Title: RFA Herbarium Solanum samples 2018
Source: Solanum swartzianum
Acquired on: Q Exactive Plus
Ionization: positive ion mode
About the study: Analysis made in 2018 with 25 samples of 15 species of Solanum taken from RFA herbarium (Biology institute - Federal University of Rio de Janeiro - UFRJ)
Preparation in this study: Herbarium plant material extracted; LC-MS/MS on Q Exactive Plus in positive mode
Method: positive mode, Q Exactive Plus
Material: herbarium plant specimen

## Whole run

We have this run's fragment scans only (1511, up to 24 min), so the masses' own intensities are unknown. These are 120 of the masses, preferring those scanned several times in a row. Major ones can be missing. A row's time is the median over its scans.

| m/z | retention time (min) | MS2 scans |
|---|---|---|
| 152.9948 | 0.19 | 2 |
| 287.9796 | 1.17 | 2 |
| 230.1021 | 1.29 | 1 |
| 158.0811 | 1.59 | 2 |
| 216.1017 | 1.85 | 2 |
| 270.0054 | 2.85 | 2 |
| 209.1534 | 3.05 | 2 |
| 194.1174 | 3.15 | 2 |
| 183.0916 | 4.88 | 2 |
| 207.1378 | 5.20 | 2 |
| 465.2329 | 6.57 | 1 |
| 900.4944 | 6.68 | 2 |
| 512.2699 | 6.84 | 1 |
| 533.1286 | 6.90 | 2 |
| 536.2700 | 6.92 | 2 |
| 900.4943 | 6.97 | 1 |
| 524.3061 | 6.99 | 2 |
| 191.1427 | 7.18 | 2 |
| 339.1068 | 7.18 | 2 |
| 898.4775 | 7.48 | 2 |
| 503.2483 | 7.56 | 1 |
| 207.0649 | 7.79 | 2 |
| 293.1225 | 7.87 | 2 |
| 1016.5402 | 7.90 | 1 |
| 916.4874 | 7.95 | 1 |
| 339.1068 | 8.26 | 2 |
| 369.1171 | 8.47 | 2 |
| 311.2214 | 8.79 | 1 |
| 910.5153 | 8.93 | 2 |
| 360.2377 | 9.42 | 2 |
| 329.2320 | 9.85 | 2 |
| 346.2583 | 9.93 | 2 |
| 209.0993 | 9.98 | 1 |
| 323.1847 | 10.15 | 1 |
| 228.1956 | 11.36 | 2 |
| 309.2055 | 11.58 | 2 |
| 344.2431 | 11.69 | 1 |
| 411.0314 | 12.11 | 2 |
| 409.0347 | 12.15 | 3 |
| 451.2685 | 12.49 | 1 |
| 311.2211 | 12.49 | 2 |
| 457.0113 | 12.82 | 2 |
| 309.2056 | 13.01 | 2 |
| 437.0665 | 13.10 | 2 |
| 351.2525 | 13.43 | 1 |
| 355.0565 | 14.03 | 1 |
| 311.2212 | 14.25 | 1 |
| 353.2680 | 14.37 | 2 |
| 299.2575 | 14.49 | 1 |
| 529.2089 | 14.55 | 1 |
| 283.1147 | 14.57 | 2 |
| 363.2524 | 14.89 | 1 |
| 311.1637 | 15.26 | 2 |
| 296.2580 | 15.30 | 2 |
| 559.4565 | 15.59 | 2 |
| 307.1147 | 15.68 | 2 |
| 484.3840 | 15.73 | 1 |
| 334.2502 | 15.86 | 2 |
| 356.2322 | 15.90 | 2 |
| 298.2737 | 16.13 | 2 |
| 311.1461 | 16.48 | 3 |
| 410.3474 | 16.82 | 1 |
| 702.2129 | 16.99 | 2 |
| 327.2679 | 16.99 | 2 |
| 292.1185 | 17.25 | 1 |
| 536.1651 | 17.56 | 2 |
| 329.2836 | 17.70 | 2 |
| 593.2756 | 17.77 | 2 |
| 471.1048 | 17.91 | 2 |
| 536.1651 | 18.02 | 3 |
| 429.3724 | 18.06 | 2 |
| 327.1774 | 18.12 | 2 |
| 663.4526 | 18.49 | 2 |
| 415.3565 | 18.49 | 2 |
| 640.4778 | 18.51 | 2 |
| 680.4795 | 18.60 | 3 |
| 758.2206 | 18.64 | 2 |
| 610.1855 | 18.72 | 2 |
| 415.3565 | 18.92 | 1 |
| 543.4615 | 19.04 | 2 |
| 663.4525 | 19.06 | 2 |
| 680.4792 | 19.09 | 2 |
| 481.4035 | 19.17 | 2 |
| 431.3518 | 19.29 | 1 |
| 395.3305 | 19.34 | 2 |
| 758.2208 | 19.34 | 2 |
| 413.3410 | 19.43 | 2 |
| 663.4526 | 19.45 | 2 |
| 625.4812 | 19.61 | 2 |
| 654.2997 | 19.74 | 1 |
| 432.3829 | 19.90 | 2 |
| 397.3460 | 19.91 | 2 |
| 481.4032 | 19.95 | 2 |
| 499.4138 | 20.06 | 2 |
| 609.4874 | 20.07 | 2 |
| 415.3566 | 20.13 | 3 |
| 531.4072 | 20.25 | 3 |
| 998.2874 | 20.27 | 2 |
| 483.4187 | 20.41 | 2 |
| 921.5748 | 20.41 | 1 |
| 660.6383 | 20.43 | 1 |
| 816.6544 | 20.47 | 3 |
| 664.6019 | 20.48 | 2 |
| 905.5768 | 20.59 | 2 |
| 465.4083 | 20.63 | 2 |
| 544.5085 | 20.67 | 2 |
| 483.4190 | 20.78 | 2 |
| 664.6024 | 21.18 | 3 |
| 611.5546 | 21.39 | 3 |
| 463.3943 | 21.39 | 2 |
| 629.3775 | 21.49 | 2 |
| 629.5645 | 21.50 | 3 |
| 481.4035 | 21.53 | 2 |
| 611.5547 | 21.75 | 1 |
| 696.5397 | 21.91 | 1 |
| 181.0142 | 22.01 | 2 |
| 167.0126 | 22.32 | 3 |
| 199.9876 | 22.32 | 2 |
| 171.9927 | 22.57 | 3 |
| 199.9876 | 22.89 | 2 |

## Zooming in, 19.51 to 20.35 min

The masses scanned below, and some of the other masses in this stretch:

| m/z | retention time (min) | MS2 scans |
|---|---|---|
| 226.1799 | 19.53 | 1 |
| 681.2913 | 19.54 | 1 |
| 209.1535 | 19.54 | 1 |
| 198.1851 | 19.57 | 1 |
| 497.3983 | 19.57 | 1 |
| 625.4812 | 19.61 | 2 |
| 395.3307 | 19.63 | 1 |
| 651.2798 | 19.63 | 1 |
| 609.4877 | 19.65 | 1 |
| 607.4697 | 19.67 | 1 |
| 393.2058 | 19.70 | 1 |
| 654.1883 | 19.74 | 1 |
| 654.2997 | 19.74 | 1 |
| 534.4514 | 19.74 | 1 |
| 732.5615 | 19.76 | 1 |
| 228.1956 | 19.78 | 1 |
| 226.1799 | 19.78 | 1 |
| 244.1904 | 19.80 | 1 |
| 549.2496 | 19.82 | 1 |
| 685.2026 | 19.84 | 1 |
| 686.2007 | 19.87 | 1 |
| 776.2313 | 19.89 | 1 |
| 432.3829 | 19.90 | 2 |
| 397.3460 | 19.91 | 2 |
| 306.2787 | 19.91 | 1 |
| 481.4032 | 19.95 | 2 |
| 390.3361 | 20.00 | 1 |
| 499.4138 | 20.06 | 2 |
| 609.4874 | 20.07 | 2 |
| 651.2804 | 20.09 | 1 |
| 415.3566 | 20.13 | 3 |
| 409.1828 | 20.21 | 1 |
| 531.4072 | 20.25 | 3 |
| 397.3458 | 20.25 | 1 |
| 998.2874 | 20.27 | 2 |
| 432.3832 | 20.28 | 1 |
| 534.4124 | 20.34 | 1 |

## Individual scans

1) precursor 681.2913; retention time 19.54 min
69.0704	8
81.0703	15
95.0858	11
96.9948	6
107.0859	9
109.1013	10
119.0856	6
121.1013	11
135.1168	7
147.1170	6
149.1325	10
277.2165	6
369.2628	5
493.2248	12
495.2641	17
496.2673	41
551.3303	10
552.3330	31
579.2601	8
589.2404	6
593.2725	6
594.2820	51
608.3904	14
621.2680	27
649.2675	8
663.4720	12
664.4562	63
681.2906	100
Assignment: Low-mass fragments fit 149.1325 C11H17+, 147.1170 C11H15+, 135.1168 C10H15+, 121.1013 C9H13+, 119.0856 C9H11+, 109.1013 C8H13+, 107.0859 C8H11+, 95.0858 C7H11+. No confident formula. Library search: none.

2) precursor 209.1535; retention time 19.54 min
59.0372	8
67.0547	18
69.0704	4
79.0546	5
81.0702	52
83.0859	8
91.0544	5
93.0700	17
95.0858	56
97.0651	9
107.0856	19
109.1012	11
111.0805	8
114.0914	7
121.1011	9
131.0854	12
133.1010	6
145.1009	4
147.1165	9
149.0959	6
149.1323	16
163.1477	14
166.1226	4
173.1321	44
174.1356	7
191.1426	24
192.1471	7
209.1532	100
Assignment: Composition C13H21O2+; not identified further.
Peak assignments:
  209.1532 C13H21O2+ precursor
  191.1426 C13H19O+ (H2O lost)
  173.1321 C13H17+ (2 H2O lost)
  163.1477 C12H19+ (CH2O2 lost)
  149.1323 C11H17+ (C2H4O2 lost)
  149.0959 C10H13O+ (C3H8O lost)
  147.1165 C11H15+ (C2H6O2 lost)
  145.1009 C11H13+
  133.1010 C10H13+ (C3H8O2 lost)
  131.0854 C10H11+
  121.1011 C9H13+ (C4H8O2 lost)
  111.0805 C7H11O+ (C6H10O lost)
  109.1012 C8H13+
  107.0856 C8H11+
  97.0651 C6H9O+
  95.0858 C7H11+
  93.0700 C7H9+
  91.0544 C7H7+
  83.0859 C6H11+
  81.0702 C6H9+
  79.0546 C6H7+
  69.0704 C5H9+
  67.0547 C5H7+

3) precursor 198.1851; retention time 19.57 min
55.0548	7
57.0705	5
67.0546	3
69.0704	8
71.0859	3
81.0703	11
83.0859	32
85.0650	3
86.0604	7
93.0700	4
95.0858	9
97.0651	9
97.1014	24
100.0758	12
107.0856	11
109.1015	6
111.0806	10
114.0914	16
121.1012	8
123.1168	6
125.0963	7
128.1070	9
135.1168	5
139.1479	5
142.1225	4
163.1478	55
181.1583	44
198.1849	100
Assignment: Level 3: related to the [M+H-H2O]+ ion of 12-Hydroxy lauric acid, O=C(O)CCCCCCCCCCCO, with +HN -O (-0.9840 Da). (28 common, 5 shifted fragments) Ion formula C12H24NO+. Likely change: O replaced by NH (such as acid to amide).
Peak assignments:
  198.1849 C12H24NO+ precursor
  181.1583 C12H21O+ (NH3 lost)
  163.1478 C12H19+ (H2O + NH3 lost)
  142.1225 C8H16NO+ (C4H8 lost)
  139.1479 C10H19+ (C2H5NO lost)
  135.1168 C10H15+
  128.1070 C7H14NO+ (C5H10 lost)
  125.0963 C8H13O+ (C4H11N lost)
  123.1168 C9H15+ (C3H9NO lost)
  121.1012 C9H13+
  114.0914 C6H12NO+ (C6H12 lost)
  111.0806 C7H11O+ (C5H13N lost)
  109.1015 C8H13+ (C4H11NO lost)
  107.0856 C8H11+
  100.0758 C5H10NO+ (C7H14 lost)
  97.1014 C7H13+
  97.0651 C6H9O+
  95.0858 C7H11+
  93.0700 C7H9+
  85.0650 C5H9O+
  83.0859 C6H11+
  81.0703 C6H9+
  71.0859 C5H11+
  69.0704 C5H9+
  67.0546 C5H7+
  57.0705 C4H9+
  55.0548 C4H7+

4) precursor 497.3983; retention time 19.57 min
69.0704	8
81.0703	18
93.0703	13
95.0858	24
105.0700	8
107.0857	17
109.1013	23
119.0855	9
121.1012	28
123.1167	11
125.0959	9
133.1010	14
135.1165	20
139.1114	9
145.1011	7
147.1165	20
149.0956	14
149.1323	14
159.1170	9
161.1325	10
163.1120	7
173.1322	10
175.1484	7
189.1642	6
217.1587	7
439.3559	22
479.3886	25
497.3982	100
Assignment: Level 3: related to the [M+H]+ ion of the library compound, CC(=CCCC(C)C1CCC2(C)C3=CCC4C(C)(C)C(=O)CCC4(C)C3CCC12C)C(=O)O, with +C3H6 (+42.0470 Da). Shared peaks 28, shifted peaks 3. Likely C33H52O3, observed as [M+H]+. The formula is firmer than the structure.
Peak assignments:
  497.3982 C33H53O3+ precursor
  479.3886 C33H51O2+ (H2O lost)
  189.1642 C14H21+
  175.1484 C13H19+
  173.1322 C13H17+
  161.1325 C12H17+
  159.1170 C12H15+
  149.1323 C11H17+
  149.0956 C10H13O+
  147.1165 C11H15+
  145.1011 C11H13+
  135.1165 C10H15+
  133.1010 C10H13+
  123.1167 C9H15+
  121.1012 C9H13+
  119.0855 C9H11+
  109.1013 C8H13+
  107.0857 C8H11+
  105.0700 C8H9+
  95.0858 C7H11+
  93.0703 C7H9+
  81.0703 C6H9+
  69.0704 C5H9+

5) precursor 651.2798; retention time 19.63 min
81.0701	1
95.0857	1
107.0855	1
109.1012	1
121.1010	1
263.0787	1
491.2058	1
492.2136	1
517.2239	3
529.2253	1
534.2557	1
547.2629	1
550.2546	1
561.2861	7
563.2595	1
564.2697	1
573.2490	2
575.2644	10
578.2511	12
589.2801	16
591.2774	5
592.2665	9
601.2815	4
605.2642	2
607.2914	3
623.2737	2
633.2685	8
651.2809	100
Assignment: Precursor loses H2O to 633.2685, CO2 to 607.2914. Tentative formulas, best first: C35H41F2N4O4S+, score 0.47. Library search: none.

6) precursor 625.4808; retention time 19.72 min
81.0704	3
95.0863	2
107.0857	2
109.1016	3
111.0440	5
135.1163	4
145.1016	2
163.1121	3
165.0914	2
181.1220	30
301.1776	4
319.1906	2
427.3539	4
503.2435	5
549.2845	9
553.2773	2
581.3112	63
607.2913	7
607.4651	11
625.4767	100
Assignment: Low-mass fragments fit 135.1163 C10H15+, 111.0440 C6H7O2+. No confident formula. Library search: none.

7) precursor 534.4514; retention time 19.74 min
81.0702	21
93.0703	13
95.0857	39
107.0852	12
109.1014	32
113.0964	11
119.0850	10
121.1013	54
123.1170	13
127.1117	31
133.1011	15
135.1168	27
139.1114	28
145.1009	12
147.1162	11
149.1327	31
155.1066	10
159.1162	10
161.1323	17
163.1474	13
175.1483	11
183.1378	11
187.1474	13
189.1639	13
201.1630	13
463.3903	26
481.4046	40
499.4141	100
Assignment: C33H60NO4+; most likely C33H56O4 as [M+NH4]+. No structure assigned.
Peak assignments:
  499.4141 C33H55O3+ (H2O + NH3 lost)
  481.4046 C33H53O2+ (2 H2O + NH3 lost)
  201.1630 C15H21+
  189.1639 C14H21+
  187.1474 C14H19+
  183.1378 C11H19O2+
  175.1483 C13H19+
  163.1474 C12H19+
  161.1323 C12H17+
  159.1162 C12H15+
  155.1066 C9H15O2+
  149.1327 C11H17+
  147.1162 C11H15+
  145.1009 C11H13+
  139.1114 C9H15O+
  135.1168 C10H15+
  133.1011 C10H13+
  127.1117 C8H15O+
  123.1170 C9H15+
  121.1013 C9H13+
  119.0850 C9H11+
  113.0964 C7H13O+
  109.1014 C8H13+
  107.0852 C8H11+
  95.0857 C7H11+
  93.0703 C7H9+
  81.0702 C6H9+

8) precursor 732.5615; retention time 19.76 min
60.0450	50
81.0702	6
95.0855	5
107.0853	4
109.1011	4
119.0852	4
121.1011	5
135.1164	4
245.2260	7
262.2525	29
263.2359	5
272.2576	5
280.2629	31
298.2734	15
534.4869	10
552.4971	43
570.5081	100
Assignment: C40H78NO10+; most likely C40H77NO10 as [M+H]+. No structure assigned.
Peak assignments:
  570.5081 C34H68NO5+
  552.4971 C34H66NO4+
  534.4869 C34H64NO3+
  298.2734 C18H36NO2+
  280.2629 C18H34NO+
  272.2576 C16H34NO2+
  263.2359 C18H31O+
  262.2525 C18H32N+
  245.2260 C18H29+
  121.1011 C9H13+
  119.0852 C9H11+
  109.1011 C8H13+
  95.0855 C7H11+
  81.0702 C6H9+
  60.0450 C2H6NO+

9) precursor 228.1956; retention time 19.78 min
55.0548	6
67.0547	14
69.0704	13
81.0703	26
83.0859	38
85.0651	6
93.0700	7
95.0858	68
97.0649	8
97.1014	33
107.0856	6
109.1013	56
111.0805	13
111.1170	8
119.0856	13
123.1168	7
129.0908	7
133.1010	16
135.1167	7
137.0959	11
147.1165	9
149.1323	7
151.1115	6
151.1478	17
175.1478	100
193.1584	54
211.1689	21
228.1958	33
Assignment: Composition C13H26NO2+; not identified further.
Peak assignments:
  228.1958 C13H26NO2+ precursor
  211.1689 C13H23O2+ (NH3 lost)
  193.1584 C13H21O+ (H2O + NH3 lost)
  175.1478 C13H19+ (2 H2O + NH3 lost)
  151.1478 C11H19+ (C2H7NO2 lost)
  151.1115 C10H15O+
  149.1323 C11H17+
  147.1165 C11H15+
  135.1167 C10H15+
  133.1010 C10H13+
  129.0908 C7H13O2+ (C6H13N lost)
  123.1168 C9H15+
  119.0856 C9H11+
  111.1170 C8H15+
  111.0805 C7H11O+
  109.1013 C8H13+
  107.0856 C8H11+
  97.1014 C7H13+
  97.0649 C6H9O+
  95.0858 C7H11+
  93.0700 C7H9+
  85.0651 C5H9O+
  83.0859 C6H11+
  81.0703 C6H9+
  69.0704 C5H9+
  67.0547 C5H7+
  55.0548 C4H7+

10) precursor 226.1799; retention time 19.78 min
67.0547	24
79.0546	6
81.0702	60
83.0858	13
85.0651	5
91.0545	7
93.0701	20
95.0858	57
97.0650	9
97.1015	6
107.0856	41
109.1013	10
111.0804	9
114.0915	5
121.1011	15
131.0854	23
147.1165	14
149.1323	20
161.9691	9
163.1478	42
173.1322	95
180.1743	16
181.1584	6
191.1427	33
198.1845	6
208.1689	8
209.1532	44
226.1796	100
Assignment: Composition C13H24NO2+; not identified further.
Peak assignments:
  226.1796 C13H24NO2+ precursor
  209.1532 C13H21O2+ (NH3 lost)
  208.1689 C13H22NO+ (H2O lost)
  198.1845 C12H24NO+ (CO lost)
  191.1427 C13H19O+ (H2O + NH3 lost)
  181.1584 C12H21O+ (CH3NO lost)
  180.1743 C12H22N+ (CH2O2 lost)
  173.1322 C13H17+ (2 H2O + NH3 lost)
  163.1478 C12H19+ (CH5NO2 lost)
  149.1323 C11H17+ (C2H7NO2 lost)
  147.1165 C11H15+
  131.0854 C10H11+
  121.1011 C9H13+
  114.0915 C6H12NO+
  111.0804 C7H11O+
  109.1013 C8H13+
  107.0856 C8H11+
  97.1015 C7H13+
  97.0650 C6H9O+
  95.0858 C7H11+
  93.0701 C7H9+
  91.0545 C7H7+
  85.0651 C5H9O+
  83.0858 C6H11+
  81.0702 C6H9+
  79.0546 C6H7+
  67.0547 C5H7+

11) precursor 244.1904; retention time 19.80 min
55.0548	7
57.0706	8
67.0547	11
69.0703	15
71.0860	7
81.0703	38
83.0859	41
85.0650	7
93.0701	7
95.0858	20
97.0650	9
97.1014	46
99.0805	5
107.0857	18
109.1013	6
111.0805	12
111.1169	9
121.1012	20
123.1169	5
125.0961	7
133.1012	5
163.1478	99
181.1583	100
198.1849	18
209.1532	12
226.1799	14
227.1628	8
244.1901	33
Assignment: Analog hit: Brassylic acid | O=C(O)CCCCCCCCCCCC(=O)O | [M+H]+ | delta -0.9840 | +HN -O. 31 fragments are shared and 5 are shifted. Ion C13H26NO3+, neutral C13H25NO3. Reads as O replaced by NH (such as acid to amide). The formula is firmer than the structure.
Peak assignments:
  244.1901 C13H26NO3+ precursor
  226.1799 C13H24NO2+ (H2O lost)
  209.1532 C13H21O2+ (H2O + NH3 lost)
  198.1849 C12H24NO+ (CH2O2 lost)
  181.1583 C12H21O+ (CH5NO2 lost)
  163.1478 C12H19+
  125.0961 C8H13O+
  123.1169 C9H15+
  121.1012 C9H13+
  111.0805 C7H11O+
  109.1013 C8H13+
  107.0857 C8H11+
  97.1014 C7H13+
  97.0650 C6H9O+
  95.0858 C7H11+
  93.0701 C7H9+
  85.0650 C5H9O+
  83.0859 C6H11+
  81.0703 C6H9+
  71.0860 C5H11+
  69.0703 C5H9+
  67.0547 C5H7+
  57.0706 C4H9+
  55.0548 C4H7+

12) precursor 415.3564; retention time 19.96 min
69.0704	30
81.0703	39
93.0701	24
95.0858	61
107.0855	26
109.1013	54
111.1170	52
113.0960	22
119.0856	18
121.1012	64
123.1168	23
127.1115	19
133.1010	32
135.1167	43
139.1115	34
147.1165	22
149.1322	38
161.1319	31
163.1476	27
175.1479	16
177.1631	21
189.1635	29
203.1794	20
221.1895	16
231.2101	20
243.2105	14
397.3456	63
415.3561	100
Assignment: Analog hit: 24(S)-hydroxycholesterol | CC(C)C(O)CCC(C)C1CCC2C3CC=C4CC(O)CCC4(C)C3CCC12C | [M+H-H2O]+ | delta +30.0106 | +CH2O. 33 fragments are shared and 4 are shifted. That gives C28H47O2+. Treat the relationship as a lead only.
Peak assignments:
  415.3561 C28H47O2+ precursor
  397.3456 C28H45O+ (H2O lost)
  231.2101 C17H27+
  221.1895 C15H25O+
  203.1794 C15H23+
  189.1635 C14H21+
  177.1631 C13H21+
  175.1479 C13H19+
  163.1476 C12H19+
  161.1319 C12H17+
  149.1322 C11H17+
  147.1165 C11H15+
  139.1115 C9H15O+
  135.1167 C10H15+
  133.1010 C10H13+
  127.1115 C8H15O+
  123.1168 C9H15+
  121.1012 C9H13+
  119.0856 C9H11+
  113.0960 C7H13O+
  111.1170 C8H15+
  109.1013 C8H13+
  107.0855 C8H11+
  95.0858 C7H11+
  93.0701 C7H9+
  81.0703 C6H9+
  69.0704 C5H9+

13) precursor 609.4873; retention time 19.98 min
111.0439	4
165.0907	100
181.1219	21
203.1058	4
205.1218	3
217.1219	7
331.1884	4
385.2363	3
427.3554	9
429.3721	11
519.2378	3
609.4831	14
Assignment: Tentative composition C40H65O4+.
Peak assignments:
  609.4831 C40H65O4+ precursor
  429.3721 C29H49O2+
  427.3554 C29H47O2+
  217.1219 C14H17O2+
  181.1219 C11H17O2+
  165.0907 C10H13O2+

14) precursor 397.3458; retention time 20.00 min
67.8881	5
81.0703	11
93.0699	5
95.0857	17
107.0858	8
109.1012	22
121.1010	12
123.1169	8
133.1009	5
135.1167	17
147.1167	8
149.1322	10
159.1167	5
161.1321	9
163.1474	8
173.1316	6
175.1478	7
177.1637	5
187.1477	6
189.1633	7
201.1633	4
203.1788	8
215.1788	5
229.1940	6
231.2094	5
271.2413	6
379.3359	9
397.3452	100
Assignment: Composition C28H45O+; not identified further.
Peak assignments:
  397.3452 C28H45O+ precursor
  379.3359 C28H43+ (H2O lost)
  271.2413 C20H31+
  229.1940 C17H25+
  215.1788 C16H23+
  203.1788 C15H23+
  201.1633 C15H21+
  189.1633 C14H21+
  187.1477 C14H19+
  177.1637 C13H21+
  175.1478 C13H19+
  173.1316 C13H17+
  163.1474 C12H19+
  161.1321 C12H17+
  159.1167 C12H15+
  149.1322 C11H17+
  147.1167 C11H15+
  135.1167 C10H15+
  133.1009 C10H13+
  123.1169 C9H15+
  121.1010 C9H13+
  109.1012 C8H13+
  107.0858 C8H11+
  95.0857 C7H11+
  93.0699 C7H9+
  81.0703 C6H9+

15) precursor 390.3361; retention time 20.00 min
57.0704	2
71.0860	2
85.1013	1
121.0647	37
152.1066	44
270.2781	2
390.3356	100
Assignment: [M+H]+ of C25H43NO2; a weak lead is N-[2-(4-hydroxyphenyl)ethyl]-N-methylhexadecanamide, CCCCCCCCCCCCCCCC(=O)N(C)CCc1ccc(O)cc1 or something close to it.
Peak assignments:
  390.3356 C25H44NO2+ precursor
  270.2781 C17H36NO+
  152.1066 C9H14NO+
  121.0647 C8H9O+
Chance of each structure for C25H43NO2 [M+H]+:
  N-[2-(4-hydroxyphenyl)ethyl]-N-methylhexadecanamide, CCCCCCCCCCCCCCCC(=O)N(C)CCc1ccc(O)cc1: 0.42
  none of these: 0.58

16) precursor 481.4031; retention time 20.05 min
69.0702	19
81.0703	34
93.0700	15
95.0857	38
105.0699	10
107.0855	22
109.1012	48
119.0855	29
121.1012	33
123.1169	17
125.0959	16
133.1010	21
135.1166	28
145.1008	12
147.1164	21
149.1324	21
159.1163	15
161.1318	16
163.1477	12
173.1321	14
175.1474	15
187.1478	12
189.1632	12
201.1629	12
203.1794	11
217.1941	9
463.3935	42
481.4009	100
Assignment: Composition C33H53O2+; not identified further.
Peak assignments:
  481.4009 C33H53O2+ precursor
  463.3935 C33H51O+ (H2O lost)
  217.1941 C16H25+
  203.1794 C15H23+
  201.1629 C15H21+
  189.1632 C14H21+
  187.1478 C14H19+
  175.1474 C13H19+
  173.1321 C13H17+
  163.1477 C12H19+
  161.1318 C12H17+
  159.1163 C12H15+
  149.1324 C11H17+
  147.1164 C11H15+
  145.1008 C11H13+
  135.1166 C10H15+
  133.1010 C10H13+
  125.0959 C8H13O+
  123.1169 C9H15+
  121.1012 C9H13+
  119.0855 C9H11+
  109.1012 C8H13+
  107.0855 C8H11+
  105.0699 C8H9+
  95.0857 C7H11+
  93.0700 C7H9+
  81.0703 C6H9+
  69.0702 C5H9+

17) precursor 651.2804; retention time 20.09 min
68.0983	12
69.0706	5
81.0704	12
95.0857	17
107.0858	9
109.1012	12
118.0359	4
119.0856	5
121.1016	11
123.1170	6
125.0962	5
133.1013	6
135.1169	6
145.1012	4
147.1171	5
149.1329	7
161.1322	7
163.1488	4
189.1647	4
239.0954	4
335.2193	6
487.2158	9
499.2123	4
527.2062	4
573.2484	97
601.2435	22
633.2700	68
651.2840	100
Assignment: C37H39N4O7+; most likely C37H38N4O7 as [M+H]+. No structure assigned.
Peak assignments:
  651.2840 C37H39N4O7+ precursor
  633.2700 C37H37N4O6+ (H2O lost)
  601.2435 C36H33N4O5+
  573.2484 C35H33N4O4+ (C2H6O3 lost)
  527.2062 C32H31O7+
  487.2158 C36H27N2+
  163.1488 C12H19+
  161.1322 C12H17+
  149.1329 C11H17+
  147.1171 C11H15+
  145.1012 C11H13+
  135.1169 C10H15+
  133.1013 C10H13+
  125.0962 C8H13O+
  123.1170 C9H15+
  121.1016 C9H13+
  119.0856 C9H11+
  109.1012 C8H13+
  107.0858 C8H11+
  95.0857 C7H11+
  81.0704 C6H9+
  69.0706 C5H9+

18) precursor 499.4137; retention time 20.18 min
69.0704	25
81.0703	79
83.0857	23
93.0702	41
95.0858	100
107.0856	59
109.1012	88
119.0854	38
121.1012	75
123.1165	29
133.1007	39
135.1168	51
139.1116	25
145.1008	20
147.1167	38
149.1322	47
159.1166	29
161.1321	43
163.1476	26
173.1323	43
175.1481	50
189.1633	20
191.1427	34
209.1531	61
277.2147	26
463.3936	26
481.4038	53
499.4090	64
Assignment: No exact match. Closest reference: 22-Hydoxy-2-hopen-1-one, CC(C)(O)C1CCC2(C)C1CCC1(C)C2CCC2C3(C)C(=O)C=CC(C)(C)C3CCC21C ([M+H]+ 441.3727), shifted by +58.0419 (+C3H6O). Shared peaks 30, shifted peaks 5. Likely C33H54O3, observed as [M+H]+. The formula is firmer than the structure.
Peak assignments:
  499.4090 C33H55O3+ precursor
  481.4038 C33H53O2+ (H2O lost)
  463.3936 C33H51O+ (2 H2O lost)
  209.1531 C13H21O2+
  191.1427 C13H19O+
  189.1633 C14H21+
  175.1481 C13H19+
  173.1323 C13H17+
  163.1476 C12H19+
  161.1321 C12H17+
  159.1166 C12H15+
  149.1322 C11H17+
  147.1167 C11H15+
  145.1008 C11H13+
  139.1116 C9H15O+
  135.1168 C10H15+
  133.1007 C10H13+
  123.1165 C9H15+
  121.1012 C9H13+
  119.0854 C9H11+
  109.1012 C8H13+
  107.0856 C8H11+
  95.0858 C7H11+
  93.0702 C7H9+
  83.0857 C6H11+
  81.0703 C6H9+
  69.0704 C5H9+

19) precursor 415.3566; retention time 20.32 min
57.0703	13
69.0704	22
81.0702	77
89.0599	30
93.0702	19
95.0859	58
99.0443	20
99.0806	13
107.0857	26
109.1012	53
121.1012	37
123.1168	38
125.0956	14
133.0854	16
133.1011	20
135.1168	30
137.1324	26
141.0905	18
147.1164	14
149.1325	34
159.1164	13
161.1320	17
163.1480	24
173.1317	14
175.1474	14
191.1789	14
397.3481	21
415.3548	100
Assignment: Composition C28H47O2+; not identified further.
Peak assignments:
  415.3548 C28H47O2+ precursor
  191.1789 C14H23+
  175.1474 C13H19+
  173.1317 C13H17+
  163.1480 C12H19+
  161.1320 C12H17+
  159.1164 C12H15+
  149.1325 C11H17+
  147.1164 C11H15+
  141.0905 C8H13O2+
  137.1324 C10H17+
  135.1168 C10H15+
  133.1011 C10H13+
  125.0956 C8H13O+
  123.1168 C9H15+
  121.1012 C9H13+
  109.1012 C8H13+
  107.0857 C8H11+
  99.0806 C6H11O+
  99.0443 C5H7O2+
  95.0859 C7H11+
  93.0702 C7H9+
  81.0702 C6H9+
  69.0704 C5H9+
  57.0703 C4H9+

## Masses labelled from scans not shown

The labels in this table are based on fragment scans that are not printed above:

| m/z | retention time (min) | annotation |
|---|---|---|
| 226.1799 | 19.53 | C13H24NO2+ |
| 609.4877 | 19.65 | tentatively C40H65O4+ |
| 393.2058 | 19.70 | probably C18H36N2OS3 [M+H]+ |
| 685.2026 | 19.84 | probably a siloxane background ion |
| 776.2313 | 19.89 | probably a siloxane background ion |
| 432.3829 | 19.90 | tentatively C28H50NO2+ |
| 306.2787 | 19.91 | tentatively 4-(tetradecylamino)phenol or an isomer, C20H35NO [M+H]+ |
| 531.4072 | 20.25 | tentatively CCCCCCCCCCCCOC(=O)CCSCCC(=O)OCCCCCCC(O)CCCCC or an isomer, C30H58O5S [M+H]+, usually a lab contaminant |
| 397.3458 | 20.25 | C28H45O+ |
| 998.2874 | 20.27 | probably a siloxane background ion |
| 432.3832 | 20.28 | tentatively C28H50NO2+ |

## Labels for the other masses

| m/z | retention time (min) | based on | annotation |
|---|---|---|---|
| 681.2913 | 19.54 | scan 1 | unlabelled |
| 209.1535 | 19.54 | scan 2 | C13H21O2+ |
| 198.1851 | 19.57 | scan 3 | C12H24NO+ |
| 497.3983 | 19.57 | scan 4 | probably C33H52O3 [M+H]+ |
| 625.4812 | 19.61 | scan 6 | unlabelled |
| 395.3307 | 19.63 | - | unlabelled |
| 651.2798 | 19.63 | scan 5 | unlabelled |
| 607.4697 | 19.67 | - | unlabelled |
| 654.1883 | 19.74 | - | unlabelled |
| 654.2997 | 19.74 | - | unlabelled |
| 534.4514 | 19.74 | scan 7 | probably C33H56O4 [M+NH4]+ |
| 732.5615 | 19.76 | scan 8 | probably C40H77NO10 [M+H]+ |
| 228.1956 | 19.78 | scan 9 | C13H26NO2+ |
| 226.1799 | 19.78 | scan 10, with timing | probably [M+H-H2O]+ of the molecule that gives 244.1904 (C13H25NO3) |
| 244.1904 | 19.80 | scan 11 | probably C13H25NO3 [M+H]+ |
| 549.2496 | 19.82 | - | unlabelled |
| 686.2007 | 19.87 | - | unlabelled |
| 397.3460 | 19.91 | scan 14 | C28H45O+ |
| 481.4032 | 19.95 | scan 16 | C33H53O2+ |
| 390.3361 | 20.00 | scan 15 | tentatively N-[2-(4-hydroxyphenyl)ethyl]-N-methylhexadecanamide or an isomer, C25H43NO2 [M+H]+ |
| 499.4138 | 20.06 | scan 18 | probably C33H54O3 [M+H]+ |
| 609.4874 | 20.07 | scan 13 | tentatively C40H65O4+ |
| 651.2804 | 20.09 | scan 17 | probably C37H38N4O7 [M+H]+ |
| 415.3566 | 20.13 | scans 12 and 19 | C28H47O2+ |
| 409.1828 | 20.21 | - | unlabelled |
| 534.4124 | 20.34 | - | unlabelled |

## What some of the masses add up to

- At 19.80 min, 2 masses probably come from one molecule, C13H25NO3: 244.1904 [M+H]+ and 226.1799 [M+H-H2O]+.